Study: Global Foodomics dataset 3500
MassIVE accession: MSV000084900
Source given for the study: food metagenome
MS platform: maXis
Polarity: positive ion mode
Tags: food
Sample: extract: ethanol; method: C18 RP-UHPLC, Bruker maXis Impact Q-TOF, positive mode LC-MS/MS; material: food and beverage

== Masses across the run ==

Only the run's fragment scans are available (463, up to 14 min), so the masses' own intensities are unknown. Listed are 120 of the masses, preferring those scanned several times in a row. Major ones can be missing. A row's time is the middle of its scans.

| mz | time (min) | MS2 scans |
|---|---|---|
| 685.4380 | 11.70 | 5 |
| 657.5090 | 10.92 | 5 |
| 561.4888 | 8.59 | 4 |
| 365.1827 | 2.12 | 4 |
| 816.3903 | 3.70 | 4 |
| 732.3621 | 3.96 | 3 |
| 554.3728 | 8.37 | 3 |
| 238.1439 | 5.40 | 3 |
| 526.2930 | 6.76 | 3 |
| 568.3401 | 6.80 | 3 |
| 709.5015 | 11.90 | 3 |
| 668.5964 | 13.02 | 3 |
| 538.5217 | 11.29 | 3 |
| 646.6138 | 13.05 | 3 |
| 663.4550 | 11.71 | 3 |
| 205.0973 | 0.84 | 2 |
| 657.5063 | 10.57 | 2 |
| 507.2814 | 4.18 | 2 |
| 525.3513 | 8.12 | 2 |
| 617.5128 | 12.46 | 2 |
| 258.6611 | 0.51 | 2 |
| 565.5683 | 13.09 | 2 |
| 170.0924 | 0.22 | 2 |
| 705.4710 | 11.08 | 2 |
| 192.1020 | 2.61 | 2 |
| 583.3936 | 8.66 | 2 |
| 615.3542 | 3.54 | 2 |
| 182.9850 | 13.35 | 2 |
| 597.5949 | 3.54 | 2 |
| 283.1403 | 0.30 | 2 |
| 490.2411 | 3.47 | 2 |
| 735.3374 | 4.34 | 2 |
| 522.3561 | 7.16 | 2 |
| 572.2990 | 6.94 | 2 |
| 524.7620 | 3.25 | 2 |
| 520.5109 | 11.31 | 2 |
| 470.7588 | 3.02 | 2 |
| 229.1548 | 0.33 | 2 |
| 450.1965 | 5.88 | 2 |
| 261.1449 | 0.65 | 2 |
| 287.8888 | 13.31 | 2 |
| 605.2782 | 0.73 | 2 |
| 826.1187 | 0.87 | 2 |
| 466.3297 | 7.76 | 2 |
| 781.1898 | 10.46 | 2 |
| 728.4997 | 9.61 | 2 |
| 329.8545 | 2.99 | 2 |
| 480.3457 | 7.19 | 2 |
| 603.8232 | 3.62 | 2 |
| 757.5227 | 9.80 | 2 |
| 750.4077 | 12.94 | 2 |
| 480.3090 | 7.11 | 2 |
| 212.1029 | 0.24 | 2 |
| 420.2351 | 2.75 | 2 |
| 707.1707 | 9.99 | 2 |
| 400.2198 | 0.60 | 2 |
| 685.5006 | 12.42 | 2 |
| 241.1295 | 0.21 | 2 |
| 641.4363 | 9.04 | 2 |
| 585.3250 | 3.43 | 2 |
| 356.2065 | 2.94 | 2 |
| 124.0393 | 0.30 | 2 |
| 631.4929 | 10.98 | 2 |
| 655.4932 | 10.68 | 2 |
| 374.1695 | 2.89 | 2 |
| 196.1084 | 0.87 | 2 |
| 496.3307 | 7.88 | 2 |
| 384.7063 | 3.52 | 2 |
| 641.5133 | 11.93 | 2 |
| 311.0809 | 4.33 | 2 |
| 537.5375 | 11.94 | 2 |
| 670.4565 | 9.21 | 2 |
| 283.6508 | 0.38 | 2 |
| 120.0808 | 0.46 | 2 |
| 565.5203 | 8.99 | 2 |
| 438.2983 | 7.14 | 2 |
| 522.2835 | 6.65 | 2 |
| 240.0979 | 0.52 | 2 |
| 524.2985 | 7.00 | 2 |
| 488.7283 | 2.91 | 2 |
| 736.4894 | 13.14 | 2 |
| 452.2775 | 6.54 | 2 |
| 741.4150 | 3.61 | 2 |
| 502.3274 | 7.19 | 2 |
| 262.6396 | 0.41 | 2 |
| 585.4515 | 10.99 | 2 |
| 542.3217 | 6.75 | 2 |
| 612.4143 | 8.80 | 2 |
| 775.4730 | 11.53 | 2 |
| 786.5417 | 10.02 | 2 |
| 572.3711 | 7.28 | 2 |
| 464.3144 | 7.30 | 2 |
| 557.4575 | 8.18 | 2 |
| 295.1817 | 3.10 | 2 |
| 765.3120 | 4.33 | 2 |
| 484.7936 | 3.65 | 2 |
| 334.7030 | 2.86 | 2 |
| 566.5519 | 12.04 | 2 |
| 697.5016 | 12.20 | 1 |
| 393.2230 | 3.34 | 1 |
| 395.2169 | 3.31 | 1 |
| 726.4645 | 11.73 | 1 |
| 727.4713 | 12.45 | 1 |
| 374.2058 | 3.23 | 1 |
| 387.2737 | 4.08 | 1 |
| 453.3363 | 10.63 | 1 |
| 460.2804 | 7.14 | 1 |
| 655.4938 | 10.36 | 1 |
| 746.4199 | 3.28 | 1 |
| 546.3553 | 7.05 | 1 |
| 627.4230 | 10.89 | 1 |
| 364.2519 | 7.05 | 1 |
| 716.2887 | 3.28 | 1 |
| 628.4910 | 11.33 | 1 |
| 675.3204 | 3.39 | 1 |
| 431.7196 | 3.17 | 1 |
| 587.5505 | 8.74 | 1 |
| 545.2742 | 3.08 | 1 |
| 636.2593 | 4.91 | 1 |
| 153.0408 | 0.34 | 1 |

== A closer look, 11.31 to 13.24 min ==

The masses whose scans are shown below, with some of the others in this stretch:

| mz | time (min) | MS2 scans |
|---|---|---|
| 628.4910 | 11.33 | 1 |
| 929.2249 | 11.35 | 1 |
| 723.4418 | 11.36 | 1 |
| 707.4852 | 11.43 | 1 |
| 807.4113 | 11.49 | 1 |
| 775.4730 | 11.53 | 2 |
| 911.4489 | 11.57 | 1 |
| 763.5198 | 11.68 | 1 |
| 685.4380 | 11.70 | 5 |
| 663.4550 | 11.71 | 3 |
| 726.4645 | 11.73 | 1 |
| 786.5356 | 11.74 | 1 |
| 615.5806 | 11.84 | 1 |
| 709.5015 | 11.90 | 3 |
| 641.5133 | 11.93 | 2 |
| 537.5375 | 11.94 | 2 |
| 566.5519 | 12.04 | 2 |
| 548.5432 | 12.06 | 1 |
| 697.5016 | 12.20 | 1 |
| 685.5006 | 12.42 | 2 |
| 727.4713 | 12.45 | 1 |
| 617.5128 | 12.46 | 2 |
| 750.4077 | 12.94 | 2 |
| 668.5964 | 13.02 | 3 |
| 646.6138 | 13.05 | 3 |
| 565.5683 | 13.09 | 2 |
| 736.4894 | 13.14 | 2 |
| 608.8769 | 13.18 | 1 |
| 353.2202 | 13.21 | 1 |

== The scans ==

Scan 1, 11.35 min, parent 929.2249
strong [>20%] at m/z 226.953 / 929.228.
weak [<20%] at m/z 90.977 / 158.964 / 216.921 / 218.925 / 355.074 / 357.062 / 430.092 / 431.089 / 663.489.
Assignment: Likely siloxane background ion. A better scan would help confirm this.

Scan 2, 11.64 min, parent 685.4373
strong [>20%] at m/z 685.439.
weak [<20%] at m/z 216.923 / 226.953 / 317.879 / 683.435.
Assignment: Ion formula C42H63NaO4P+; adduct and structure open. Another ion of the same compound would help confirm this.

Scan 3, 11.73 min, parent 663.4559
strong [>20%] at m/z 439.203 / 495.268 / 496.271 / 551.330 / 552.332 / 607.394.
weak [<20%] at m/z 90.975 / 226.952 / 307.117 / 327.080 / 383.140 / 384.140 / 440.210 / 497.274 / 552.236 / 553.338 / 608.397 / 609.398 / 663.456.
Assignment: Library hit: Tris(2,4-di-tert-butylphenyl)phosphate; C42H63O4P; [M+H]+; CC(C)(C)c1ccc(OP(=O)(Oc2ccc(C(C)(C)C)cc2C(C)(C)C)Oc2ccc(C(C)(C)C)cc2C(C)(C)C)c(C(C)(C)C)c1.
Peak assignments:
663.456 C42H64O4P+ (precursor)
551.330 C34H48O4P+
439.203 C26H32O4P+
383.140 C22H24O4P+

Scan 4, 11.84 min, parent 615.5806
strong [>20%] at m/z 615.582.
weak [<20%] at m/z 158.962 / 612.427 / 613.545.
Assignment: Best ion formula, uncertain: C38H76N2NaO2+. A better scan would help confirm this.

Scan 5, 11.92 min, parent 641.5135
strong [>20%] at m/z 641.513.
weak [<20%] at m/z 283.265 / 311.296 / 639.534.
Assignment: Best ion formula, uncertain: C39H70NaO5+. A better scan would help confirm this.

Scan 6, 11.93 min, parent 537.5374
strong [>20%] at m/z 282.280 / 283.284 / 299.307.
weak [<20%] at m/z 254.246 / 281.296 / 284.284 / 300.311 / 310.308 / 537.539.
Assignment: [M+H]+ of C34H68N2O2; a weak lead is N-[2-(hexadecanoylamino)ethyl]hexadecanamide, CCCCCCCCCCCCCCCC(=O)NCCNC(=O)CCCCCCCCCCCCCCC or something close to it. A better scan would help confirm this.
Peak assignments:
537.539 C34H69N2O2+ (precursor)
282.280 C18H36NO+
281.296 C18H37N2+

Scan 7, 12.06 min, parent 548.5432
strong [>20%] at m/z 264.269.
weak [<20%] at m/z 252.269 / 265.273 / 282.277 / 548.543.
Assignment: Probably Cer 36:1;O2, C36H71NO3, as [M+H-H2O]+.
Peak assignments:
548.543 C36H70NO2+ (precursor)
264.269 C18H34N+
252.269 C17H34N+

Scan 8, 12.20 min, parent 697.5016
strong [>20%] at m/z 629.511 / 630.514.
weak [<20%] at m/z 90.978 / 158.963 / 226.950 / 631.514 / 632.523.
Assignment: Likely inorganic or metal-containing ion.

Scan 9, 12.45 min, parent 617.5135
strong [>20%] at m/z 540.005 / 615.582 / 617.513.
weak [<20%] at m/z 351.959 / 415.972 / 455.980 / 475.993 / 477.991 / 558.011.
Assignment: Likely inorganic or metal-containing ion. A better scan would help confirm this.

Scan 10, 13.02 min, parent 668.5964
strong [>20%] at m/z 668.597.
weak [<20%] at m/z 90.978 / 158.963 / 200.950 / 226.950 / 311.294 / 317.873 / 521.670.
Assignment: Ion formula C42H79NNaO3+; adduct and structure open. Another ion of the same compound would help confirm this.

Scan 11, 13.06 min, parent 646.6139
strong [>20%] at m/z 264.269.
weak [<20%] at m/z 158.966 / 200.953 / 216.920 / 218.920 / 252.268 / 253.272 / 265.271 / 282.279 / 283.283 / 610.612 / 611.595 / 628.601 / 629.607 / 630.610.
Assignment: Level 3: Cer 18:1;O2/24:2 | C42H79NO3 | [M+H]+.
Peak assignments:
628.601 C42H78NO2+
282.279 C18H36NO+
264.269 C18H34N+
252.268 C17H34N+

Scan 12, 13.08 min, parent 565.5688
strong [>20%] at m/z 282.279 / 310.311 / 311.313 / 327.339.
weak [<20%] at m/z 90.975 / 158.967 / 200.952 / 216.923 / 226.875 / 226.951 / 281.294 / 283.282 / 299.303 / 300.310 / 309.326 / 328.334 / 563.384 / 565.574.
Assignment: Likely N-[2-(hexadecanoylamino)ethyl]octadecanamide, CCCCCCCCCCCCCCCCCC(=O)NCCNC(=O)CCCCCCCCCCCCCCC or a close isomer (C36H72N2O2, [M+H]+). Class: Fatty Acyls. A better scan would help confirm this.
Peak assignments:
310.311 C20H40NO+
309.326 C20H41N2+
282.279 C18H36NO+
281.294 C18H37N2+

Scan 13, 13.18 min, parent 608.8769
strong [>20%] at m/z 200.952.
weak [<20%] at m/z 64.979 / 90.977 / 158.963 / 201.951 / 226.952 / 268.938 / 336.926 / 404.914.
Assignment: Likely inorganic or metal-containing ion.

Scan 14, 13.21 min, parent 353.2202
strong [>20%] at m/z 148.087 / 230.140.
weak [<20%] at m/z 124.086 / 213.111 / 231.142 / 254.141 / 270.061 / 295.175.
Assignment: Low-mass fragments fit 148.087 C8H10N3+, 124.086 C6H10N3+. Formula: undetermined. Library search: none.

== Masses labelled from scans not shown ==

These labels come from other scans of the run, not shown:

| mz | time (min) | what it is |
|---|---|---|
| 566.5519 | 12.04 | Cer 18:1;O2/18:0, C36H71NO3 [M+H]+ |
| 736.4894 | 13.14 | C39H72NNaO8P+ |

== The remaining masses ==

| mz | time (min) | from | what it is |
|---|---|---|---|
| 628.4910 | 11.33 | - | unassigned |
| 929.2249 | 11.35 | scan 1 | probably a siloxane background ion |
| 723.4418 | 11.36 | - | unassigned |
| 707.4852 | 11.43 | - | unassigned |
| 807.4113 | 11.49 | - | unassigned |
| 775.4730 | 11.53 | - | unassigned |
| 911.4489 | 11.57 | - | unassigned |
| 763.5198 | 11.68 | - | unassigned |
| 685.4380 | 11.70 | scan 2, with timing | probably [M+Na]+ of the molecule that gives 663.4550 (putatively Tris(2,4-di-tert-butylphenyl)phosphate), usually a lab contaminant |
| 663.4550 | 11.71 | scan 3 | putatively Tris(2,4-di-tert-butylphenyl)phosphate, C42H63O4P [M+H]+, usually a lab contaminant |
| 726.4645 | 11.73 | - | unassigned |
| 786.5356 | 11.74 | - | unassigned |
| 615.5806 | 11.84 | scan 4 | tentatively C38H76N2NaO2+ |
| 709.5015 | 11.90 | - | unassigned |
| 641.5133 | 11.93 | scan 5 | tentatively C39H70NaO5+ |
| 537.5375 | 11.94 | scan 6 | tentatively N-[2-(hexadecanoylamino)ethyl]hexadecanamide or an isomer, C34H68N2O2 [M+H]+, usually a lab contaminant |
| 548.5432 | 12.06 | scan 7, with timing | probably [M+H-H2O]+ of the molecule that gives 566.5519 (Cer 18:1;O2/18:0) |
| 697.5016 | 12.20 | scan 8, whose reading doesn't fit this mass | unassigned |
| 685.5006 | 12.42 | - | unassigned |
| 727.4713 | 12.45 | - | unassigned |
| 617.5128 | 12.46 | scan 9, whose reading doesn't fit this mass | unassigned |
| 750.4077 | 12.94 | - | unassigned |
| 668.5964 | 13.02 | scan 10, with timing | probably [M+Na]+ of the molecule that gives 646.6138 (Cer 18:1;O2/24:2) |
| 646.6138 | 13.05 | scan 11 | Cer 18:1;O2/24:2, C42H79NO3 [M+H]+ |
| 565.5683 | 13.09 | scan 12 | likely N-[2-(hexadecanoylamino)ethyl]octadecanamide or an isomer, C36H72N2O2 [M+H]+, usually a lab contaminant |
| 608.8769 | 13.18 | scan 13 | probably an inorganic or metal-containing ion |
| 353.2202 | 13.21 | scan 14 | unassigned |

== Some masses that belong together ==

- At 11.71 min, 2 masses probably come from one molecule, putatively Tris(2,4-di-tert-butylphenyl)phosphate (C42H63O4P), usually a lab contaminant: 663.4550 [M+H]+ and 685.4380 [M+Na]+.
- At 12.04 min, 2 masses probably come from one molecule, Cer 18:1;O2/18:0 (C36H71NO3): 566.5519 [M+H]+ and 548.5432 [M+H-H2O]+.
- At 13.05 min, 2 masses probably come from one molecule, Cer 18:1;O2/24:2 (C42H79NO3): 646.6138 [M+H]+ and 668.5964 [M+Na]+.